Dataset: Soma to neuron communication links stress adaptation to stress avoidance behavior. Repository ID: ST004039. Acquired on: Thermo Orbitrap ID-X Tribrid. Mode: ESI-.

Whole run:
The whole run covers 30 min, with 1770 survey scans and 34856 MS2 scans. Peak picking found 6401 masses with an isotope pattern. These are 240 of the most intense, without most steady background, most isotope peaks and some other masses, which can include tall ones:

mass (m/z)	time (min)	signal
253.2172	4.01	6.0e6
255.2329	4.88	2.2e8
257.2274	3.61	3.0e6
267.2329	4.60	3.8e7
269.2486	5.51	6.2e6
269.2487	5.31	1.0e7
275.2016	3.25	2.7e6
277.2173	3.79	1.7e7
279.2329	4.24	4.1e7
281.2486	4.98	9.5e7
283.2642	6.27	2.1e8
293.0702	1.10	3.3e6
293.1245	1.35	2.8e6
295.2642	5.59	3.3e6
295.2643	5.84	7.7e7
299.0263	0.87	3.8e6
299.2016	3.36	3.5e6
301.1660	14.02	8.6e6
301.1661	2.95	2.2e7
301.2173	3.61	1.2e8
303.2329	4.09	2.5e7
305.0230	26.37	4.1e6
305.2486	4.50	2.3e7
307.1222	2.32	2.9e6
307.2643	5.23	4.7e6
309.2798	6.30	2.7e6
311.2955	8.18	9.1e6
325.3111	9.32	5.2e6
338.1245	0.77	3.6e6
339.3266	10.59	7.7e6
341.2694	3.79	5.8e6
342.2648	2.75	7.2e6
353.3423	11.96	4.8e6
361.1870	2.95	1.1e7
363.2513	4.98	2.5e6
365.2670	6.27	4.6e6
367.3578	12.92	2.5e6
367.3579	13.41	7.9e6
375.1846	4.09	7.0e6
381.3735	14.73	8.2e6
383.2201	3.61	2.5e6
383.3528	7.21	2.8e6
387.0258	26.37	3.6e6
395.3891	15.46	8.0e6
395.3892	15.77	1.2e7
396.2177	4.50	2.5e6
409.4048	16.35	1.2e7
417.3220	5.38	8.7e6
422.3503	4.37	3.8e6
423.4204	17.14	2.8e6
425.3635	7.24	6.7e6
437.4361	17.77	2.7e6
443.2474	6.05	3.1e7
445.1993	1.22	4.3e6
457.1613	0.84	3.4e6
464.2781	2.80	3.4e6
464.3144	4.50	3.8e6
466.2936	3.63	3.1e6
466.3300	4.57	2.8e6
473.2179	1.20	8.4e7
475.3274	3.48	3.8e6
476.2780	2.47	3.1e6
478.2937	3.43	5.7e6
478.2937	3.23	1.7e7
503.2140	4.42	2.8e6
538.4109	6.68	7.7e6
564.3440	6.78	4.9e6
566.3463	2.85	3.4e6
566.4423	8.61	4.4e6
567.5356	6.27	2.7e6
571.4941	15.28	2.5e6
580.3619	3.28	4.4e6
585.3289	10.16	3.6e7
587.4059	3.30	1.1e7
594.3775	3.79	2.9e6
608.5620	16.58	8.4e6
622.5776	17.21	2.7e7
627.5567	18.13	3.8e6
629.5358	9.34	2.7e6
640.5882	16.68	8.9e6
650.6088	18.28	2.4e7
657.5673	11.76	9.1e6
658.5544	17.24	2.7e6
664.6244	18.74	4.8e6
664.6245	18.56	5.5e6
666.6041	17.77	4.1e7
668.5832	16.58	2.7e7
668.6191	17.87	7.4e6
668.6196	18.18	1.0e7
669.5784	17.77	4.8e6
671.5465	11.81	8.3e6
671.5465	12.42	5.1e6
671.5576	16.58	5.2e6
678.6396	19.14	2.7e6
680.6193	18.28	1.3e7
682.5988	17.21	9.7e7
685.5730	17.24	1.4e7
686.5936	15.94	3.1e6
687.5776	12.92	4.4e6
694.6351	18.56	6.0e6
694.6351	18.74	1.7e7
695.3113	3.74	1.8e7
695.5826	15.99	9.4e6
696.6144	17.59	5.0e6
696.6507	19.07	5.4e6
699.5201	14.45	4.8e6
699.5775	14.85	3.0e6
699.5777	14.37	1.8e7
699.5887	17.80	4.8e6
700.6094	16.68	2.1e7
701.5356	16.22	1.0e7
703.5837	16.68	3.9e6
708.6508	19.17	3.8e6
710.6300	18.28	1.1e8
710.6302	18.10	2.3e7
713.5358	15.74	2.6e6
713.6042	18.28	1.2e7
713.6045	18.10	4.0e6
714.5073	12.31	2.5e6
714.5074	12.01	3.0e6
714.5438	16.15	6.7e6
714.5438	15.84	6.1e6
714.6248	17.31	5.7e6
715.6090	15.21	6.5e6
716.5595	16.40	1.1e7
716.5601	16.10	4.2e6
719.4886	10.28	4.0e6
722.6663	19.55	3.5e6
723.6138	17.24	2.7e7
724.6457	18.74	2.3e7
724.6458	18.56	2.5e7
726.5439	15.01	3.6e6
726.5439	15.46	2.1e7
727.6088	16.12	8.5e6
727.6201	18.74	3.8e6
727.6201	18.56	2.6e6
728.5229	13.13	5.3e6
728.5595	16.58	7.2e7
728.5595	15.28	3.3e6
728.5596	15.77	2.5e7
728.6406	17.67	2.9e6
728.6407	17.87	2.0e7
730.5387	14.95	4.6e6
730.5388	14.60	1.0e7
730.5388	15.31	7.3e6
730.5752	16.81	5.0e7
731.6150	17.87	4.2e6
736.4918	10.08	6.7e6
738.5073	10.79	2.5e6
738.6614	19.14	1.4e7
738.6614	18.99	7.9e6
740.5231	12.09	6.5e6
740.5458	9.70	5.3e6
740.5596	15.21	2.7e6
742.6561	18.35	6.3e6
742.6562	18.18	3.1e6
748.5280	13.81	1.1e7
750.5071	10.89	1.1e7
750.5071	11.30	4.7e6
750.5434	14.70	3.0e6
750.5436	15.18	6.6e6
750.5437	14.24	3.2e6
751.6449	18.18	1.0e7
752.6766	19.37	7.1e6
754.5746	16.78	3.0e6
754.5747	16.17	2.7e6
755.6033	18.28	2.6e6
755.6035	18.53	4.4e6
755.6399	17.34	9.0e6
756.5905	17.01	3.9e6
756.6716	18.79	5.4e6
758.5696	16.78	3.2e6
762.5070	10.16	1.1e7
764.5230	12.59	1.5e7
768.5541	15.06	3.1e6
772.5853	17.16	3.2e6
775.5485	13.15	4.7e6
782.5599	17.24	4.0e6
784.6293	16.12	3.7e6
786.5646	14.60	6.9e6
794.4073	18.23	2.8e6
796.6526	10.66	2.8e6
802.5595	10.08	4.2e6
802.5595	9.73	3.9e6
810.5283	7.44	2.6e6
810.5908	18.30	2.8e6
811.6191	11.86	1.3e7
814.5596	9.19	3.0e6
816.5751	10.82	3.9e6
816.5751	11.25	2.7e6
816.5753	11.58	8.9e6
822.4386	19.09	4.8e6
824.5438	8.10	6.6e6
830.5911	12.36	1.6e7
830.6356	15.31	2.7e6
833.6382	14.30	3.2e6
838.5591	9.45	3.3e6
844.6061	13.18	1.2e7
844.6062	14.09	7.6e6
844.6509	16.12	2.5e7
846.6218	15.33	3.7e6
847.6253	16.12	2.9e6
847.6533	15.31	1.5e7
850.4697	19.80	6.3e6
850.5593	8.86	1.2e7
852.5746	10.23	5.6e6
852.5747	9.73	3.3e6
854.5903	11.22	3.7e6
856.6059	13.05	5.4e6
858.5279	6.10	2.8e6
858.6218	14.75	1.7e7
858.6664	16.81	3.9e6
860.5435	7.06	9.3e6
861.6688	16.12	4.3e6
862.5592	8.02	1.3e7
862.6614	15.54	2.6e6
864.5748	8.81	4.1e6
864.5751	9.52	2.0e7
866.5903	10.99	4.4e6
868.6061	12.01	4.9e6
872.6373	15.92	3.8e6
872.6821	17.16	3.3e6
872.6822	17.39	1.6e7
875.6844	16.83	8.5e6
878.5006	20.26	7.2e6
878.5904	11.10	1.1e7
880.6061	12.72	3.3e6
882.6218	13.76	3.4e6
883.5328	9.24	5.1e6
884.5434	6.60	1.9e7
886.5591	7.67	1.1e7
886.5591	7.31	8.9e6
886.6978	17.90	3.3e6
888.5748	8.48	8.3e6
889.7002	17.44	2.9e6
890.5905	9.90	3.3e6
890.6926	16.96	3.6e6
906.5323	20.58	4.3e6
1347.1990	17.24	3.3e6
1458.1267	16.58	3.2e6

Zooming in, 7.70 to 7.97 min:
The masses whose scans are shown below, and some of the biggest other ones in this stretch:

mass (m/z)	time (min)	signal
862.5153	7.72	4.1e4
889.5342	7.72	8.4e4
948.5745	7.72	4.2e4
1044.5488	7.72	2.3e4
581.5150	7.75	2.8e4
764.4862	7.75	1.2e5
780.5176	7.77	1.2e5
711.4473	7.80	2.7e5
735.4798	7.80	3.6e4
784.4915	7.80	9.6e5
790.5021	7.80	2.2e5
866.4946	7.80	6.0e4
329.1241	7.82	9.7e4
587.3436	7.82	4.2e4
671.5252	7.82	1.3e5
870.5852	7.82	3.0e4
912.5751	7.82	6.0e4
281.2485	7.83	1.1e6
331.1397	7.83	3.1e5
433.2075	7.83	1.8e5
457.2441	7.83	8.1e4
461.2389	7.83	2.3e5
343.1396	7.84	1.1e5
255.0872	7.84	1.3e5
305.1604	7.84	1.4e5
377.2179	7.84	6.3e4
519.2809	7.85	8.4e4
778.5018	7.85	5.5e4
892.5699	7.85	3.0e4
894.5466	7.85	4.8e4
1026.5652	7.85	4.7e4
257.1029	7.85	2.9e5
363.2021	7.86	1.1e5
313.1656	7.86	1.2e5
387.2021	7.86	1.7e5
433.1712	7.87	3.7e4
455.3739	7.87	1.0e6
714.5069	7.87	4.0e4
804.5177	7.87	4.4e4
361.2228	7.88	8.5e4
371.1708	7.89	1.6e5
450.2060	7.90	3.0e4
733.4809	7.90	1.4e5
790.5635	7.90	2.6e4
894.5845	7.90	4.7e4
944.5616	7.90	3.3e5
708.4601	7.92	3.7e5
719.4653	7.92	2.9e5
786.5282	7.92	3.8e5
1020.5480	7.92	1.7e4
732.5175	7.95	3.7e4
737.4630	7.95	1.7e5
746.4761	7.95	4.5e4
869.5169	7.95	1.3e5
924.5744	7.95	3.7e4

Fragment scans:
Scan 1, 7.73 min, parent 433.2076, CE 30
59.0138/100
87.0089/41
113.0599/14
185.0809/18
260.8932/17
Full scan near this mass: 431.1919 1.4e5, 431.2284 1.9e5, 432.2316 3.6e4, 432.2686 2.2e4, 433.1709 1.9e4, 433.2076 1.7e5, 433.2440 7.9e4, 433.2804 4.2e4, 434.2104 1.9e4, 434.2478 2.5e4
Tentative composition C20H33O10-.
Fragment ions:
  113.0599 C6H9O2-
  87.0089 C3H3O3-
  59.0138 C2H3O2-

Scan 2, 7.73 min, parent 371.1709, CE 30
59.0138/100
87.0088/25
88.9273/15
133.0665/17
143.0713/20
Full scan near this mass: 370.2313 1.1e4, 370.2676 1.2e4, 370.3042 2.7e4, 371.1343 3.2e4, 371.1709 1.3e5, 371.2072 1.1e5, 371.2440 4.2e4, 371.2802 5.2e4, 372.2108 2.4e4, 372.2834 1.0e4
Tentative composition C18H27O8-. The spectrum may be mixed.
Fragment ions:
  143.0713 C7H11O3-
  133.0665 C9H9O-
  87.0088 C3H3O3-
  59.0138 C2H3O2-

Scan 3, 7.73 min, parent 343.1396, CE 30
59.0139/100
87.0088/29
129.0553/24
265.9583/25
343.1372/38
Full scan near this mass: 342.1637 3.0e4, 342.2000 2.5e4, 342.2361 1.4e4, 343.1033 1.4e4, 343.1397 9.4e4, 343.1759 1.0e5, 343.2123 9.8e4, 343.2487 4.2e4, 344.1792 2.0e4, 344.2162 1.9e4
Tentative composition C16H23O8-. The spectrum may be mixed.
Fragment ions:
  343.1372 C16H23O8- precursor
  129.0553 C6H9O3-
  87.0088 C3H3O3-
  59.0139 C2H3O2-

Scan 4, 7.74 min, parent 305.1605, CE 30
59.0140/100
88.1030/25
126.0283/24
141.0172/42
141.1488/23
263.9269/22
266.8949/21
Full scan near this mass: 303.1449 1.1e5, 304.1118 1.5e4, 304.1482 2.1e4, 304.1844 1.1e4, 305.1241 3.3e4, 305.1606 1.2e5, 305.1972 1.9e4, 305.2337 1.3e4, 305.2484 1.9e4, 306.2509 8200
Tentative composition C14H25O7-. This scan alone may not settle the call. Much of the strong signal is not assigned to this ion.

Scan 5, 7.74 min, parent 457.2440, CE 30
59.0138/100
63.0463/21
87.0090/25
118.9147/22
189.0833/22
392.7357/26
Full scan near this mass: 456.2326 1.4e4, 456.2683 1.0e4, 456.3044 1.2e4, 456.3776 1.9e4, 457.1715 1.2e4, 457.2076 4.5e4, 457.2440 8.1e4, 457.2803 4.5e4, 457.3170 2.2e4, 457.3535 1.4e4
Tentative composition C23H37O9-. This scan alone may not settle the call. The spectrum may be mixed.
Fragment ions:
  87.0090 C3H3O3-
  59.0138 C2H3O2-

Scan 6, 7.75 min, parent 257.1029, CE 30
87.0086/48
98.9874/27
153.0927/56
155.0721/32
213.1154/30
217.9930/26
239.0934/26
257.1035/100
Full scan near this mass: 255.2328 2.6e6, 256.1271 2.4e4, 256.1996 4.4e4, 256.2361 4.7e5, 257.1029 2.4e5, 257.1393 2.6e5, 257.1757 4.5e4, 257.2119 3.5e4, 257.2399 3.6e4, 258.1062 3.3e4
Composition C12H17O6-; not identified further. This scan alone may not settle the call. The spectrum may be mixed.
Fragment ions:
  257.1035 C12H17O6- precursor
  239.0934 C12H15O5- (loss of H2O)
  155.0721 C8H11O3- (loss of C4H6O3)
  153.0927 C9H13O2- (loss of C3H4O4)
  87.0086 C3H3O3- (loss of C9H14O3)

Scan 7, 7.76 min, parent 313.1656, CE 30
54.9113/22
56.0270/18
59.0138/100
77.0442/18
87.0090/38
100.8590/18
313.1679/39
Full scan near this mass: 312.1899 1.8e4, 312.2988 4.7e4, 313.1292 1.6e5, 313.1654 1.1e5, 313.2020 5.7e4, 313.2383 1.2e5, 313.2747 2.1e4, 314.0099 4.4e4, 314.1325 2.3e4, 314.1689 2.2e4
Tentative composition C16H25O6-. This scan alone may not settle the call. The spectrum may be mixed.
Fragment ions:
  313.1679 C16H25O6- precursor
  87.0090 C3H3O3-
  59.0138 C2H3O2-

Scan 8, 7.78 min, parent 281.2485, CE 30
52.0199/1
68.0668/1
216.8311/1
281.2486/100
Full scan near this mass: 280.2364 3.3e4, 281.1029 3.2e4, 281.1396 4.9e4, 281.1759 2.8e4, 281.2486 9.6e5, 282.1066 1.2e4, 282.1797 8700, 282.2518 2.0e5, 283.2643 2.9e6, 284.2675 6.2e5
Composition C18H33O2-; not identified further. This scan alone may not settle the call.

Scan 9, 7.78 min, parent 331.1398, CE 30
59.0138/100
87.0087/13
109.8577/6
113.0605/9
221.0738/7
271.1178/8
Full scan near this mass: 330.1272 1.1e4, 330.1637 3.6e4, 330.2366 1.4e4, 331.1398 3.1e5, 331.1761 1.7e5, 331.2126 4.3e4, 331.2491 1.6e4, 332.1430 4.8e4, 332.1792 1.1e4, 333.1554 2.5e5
Composition C15H23O8-; not identified further.
Fragment ions:
  271.1178 C13H19O6- (loss of C2H4O2)
  113.0605 C6H9O2-
  87.0087 C3H3O3-
  59.0138 C2H3O2-

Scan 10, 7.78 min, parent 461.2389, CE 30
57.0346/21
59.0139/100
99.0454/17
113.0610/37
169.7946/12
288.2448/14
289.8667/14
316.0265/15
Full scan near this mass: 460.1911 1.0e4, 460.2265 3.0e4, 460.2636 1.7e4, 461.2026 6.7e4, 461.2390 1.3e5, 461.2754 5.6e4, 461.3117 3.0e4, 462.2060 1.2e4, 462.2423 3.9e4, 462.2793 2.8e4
Tentative composition C22H37O10-. The spectrum may be mixed.
Fragment ions:
  113.0610 C6H9O2-
  99.0454 C5H7O2-
  59.0139 C2H3O2-
  57.0346 C3H5O-

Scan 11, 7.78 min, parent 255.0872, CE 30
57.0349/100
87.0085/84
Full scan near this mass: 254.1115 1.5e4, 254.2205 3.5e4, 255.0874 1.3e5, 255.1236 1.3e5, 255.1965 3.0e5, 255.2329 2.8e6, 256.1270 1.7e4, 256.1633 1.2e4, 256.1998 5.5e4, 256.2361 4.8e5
Composition C12H15O6-; not identified further.
Fragment ions:
  87.0085 C3H3O3- (loss of C9H12O3)
  57.0349 C3H5O- (loss of C9H10O5)

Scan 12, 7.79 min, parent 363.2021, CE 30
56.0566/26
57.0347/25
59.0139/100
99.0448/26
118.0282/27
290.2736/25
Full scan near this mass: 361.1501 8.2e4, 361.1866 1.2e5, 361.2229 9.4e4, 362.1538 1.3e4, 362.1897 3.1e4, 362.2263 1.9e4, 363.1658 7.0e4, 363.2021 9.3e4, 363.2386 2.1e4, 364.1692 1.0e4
Composition C17H31O8-; not identified further.
Fragment ions:
  99.0448 C5H7O2-
  59.0139 C2H3O2-
  57.0347 C3H5O-

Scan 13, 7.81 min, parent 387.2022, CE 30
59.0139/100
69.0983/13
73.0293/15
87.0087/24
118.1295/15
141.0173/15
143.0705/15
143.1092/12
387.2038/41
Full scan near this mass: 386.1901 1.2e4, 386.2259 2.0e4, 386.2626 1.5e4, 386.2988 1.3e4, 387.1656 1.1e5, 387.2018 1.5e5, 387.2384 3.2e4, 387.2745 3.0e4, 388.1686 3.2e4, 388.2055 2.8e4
Composition C19H31O8-; not identified further.
Fragment ions:
  387.2038 C19H31O8- precursor
  143.0705 C7H11O3-
  87.0087 C3H3O3-
  73.0293 C3H5O2-
  59.0139 C2H3O2-

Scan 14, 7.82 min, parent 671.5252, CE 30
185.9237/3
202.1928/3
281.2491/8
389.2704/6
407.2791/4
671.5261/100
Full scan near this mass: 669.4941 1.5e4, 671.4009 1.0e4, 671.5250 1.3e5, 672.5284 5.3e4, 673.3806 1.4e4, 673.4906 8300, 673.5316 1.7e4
Composition C42H71O6-; not identified further.
Fragment ions:
  671.5261 C42H71O6- precursor
  407.2791 C24H39O5-
  389.2704 C24H37O4-
  281.2491 C18H33O2-

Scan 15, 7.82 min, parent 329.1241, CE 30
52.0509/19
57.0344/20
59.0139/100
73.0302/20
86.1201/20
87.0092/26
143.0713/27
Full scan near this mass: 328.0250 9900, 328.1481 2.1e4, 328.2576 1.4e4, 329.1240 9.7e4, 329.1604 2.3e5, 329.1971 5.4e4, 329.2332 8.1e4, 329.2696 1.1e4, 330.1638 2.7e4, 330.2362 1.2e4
Tentative composition C15H21O8-. This scan alone may not settle the call. The spectrum may be mixed.
Fragment ions:
  143.0713 C7H11O3- (loss of C8H10O5)
  87.0092 C3H3O3-
  73.0302 C3H5O2-
  59.0139 C2H3O2-
  57.0344 C3H5O-

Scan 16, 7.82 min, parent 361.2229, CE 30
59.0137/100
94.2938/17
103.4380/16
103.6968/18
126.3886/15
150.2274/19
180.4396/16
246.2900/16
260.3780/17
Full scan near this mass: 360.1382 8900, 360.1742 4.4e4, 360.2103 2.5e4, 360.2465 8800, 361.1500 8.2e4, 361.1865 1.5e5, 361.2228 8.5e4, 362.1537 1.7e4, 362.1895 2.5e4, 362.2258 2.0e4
Composition C18H33O7-; not identified further. This scan alone may not settle the call. Much of the strong signal is not assigned to this ion. The spectrum may be mixed.

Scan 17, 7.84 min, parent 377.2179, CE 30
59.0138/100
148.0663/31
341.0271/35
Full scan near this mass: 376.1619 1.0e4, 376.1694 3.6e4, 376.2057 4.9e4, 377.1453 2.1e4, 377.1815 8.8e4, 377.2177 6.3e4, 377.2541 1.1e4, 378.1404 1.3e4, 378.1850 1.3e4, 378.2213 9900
Tentative composition C18H33O8-. The spectrum may be mixed.
Fragment ions:
  59.0138 C2H3O2-

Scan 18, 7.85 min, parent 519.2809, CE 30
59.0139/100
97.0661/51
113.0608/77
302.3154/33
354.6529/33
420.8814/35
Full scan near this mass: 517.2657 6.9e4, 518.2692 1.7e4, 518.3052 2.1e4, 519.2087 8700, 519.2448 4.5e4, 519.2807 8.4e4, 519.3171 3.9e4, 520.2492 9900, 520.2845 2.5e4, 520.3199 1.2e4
Tentative composition C25H43O11-. Another ion of the same compound would help confirm this. The spectrum may be mixed.
Fragment ions:
  113.0608 C6H9O2-
  97.0661 C6H9O-
  59.0139 C2H3O2-

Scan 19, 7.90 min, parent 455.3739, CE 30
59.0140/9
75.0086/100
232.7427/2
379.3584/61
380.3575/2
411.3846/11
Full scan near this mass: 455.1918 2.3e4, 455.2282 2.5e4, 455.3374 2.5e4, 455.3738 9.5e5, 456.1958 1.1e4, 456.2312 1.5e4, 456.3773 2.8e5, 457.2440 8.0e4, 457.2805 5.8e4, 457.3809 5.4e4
Precursor ion composition C27H51O5-; no structure assigned.
Fragment ions:
  411.3846 C26H51O3- (loss of CO2)
  379.3584 C25H47O2- (loss of C2H4O3)
  75.0086 C2H3O3-
  59.0140 C2H3O2-

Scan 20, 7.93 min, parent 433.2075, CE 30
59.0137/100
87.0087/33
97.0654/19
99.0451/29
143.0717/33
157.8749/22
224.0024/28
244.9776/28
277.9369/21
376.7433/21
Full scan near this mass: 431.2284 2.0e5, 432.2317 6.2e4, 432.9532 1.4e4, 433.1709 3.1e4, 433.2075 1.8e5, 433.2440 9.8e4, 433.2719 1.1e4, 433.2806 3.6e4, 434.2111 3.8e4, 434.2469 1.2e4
Composition C20H33O10-; not identified further.
Fragment ions:
  143.0717 C7H11O3-
  99.0451 C5H7O2-
  97.0654 C6H9O-
  87.0087 C3H3O3-
  59.0137 C2H3O2-

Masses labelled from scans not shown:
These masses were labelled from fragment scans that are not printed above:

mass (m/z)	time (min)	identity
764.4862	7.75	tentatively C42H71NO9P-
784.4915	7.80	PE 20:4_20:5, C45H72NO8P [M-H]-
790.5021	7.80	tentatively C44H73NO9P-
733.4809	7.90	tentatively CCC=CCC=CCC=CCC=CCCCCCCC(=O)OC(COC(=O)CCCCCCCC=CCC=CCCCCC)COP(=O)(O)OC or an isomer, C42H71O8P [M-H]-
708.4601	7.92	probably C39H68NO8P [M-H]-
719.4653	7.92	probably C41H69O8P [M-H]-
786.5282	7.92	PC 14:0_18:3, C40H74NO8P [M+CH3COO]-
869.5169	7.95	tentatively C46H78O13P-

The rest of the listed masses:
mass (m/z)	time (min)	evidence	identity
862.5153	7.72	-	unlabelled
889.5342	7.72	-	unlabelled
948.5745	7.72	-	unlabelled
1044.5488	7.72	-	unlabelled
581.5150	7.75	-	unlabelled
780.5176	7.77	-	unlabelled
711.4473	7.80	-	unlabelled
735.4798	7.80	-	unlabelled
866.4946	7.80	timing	probably [M-H+CH3COONa]- of the molecule that gives 784.4915 (PE 20:4_20:5)
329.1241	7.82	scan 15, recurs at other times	tentatively C15H21O8- (the spectrum may be mixed) (perhaps background, or a peak's tail)
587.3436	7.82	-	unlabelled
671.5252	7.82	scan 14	C42H71O6-
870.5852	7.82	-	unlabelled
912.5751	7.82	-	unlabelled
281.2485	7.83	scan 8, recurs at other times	probably C18H33O2- (perhaps background, or a peak's tail)
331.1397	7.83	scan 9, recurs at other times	C15H23O8- (perhaps background, or a peak's tail)
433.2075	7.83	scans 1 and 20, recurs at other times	tentatively C20H33O10- (perhaps background, or a peak's tail)
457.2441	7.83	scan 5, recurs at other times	tentatively C23H37O9- (the spectrum may be mixed) (perhaps background, or a peak's tail)
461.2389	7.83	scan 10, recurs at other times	tentatively C22H37O10- (the spectrum may be mixed) (perhaps background, or a peak's tail)
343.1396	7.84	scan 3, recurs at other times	tentatively C16H23O8- (the spectrum may be mixed) (perhaps background, or a peak's tail)
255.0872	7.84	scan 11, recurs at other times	C12H15O6- (perhaps background, or a peak's tail)
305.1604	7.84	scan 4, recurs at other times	tentatively C14H25O7- (the spectrum may be mixed) (perhaps background, or a peak's tail)
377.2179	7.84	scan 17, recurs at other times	tentatively C18H33O8- (the spectrum may be mixed) (perhaps background, or a peak's tail)
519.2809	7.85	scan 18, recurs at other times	tentatively C25H43O11- (the spectrum may be mixed) (perhaps background, or a peak's tail)
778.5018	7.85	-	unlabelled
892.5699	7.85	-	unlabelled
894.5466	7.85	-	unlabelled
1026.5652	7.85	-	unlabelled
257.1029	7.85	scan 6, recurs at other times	probably C12H17O6- (the spectrum may be mixed) (perhaps background, or a peak's tail)
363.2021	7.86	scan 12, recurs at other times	C17H31O8- (perhaps background, or a peak's tail)
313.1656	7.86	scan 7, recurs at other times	tentatively C16H25O6- (the spectrum may be mixed) (perhaps background, or a peak's tail)
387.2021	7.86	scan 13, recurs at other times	C19H31O8- (perhaps background, or a peak's tail)
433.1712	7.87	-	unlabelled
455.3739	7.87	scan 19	C27H51O5-
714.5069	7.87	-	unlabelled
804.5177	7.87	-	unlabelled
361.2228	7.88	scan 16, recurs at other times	probably C18H33O7- (the spectrum may be mixed) (perhaps background, or a peak's tail)
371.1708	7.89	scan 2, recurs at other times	tentatively C18H27O8- (the spectrum may be mixed) (perhaps background, or a peak's tail)
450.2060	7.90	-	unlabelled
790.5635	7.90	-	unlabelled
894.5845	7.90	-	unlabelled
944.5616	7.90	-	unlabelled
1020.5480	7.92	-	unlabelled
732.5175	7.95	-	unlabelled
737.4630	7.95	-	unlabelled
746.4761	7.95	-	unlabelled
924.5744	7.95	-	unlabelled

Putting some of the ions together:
- At 7.80 min, 2 masses probably come from one molecule, PE 20:4_20:5 (C45H72NO8P): 784.4915 [M-H]- and 866.4946 [M-H+CH3COONa]-.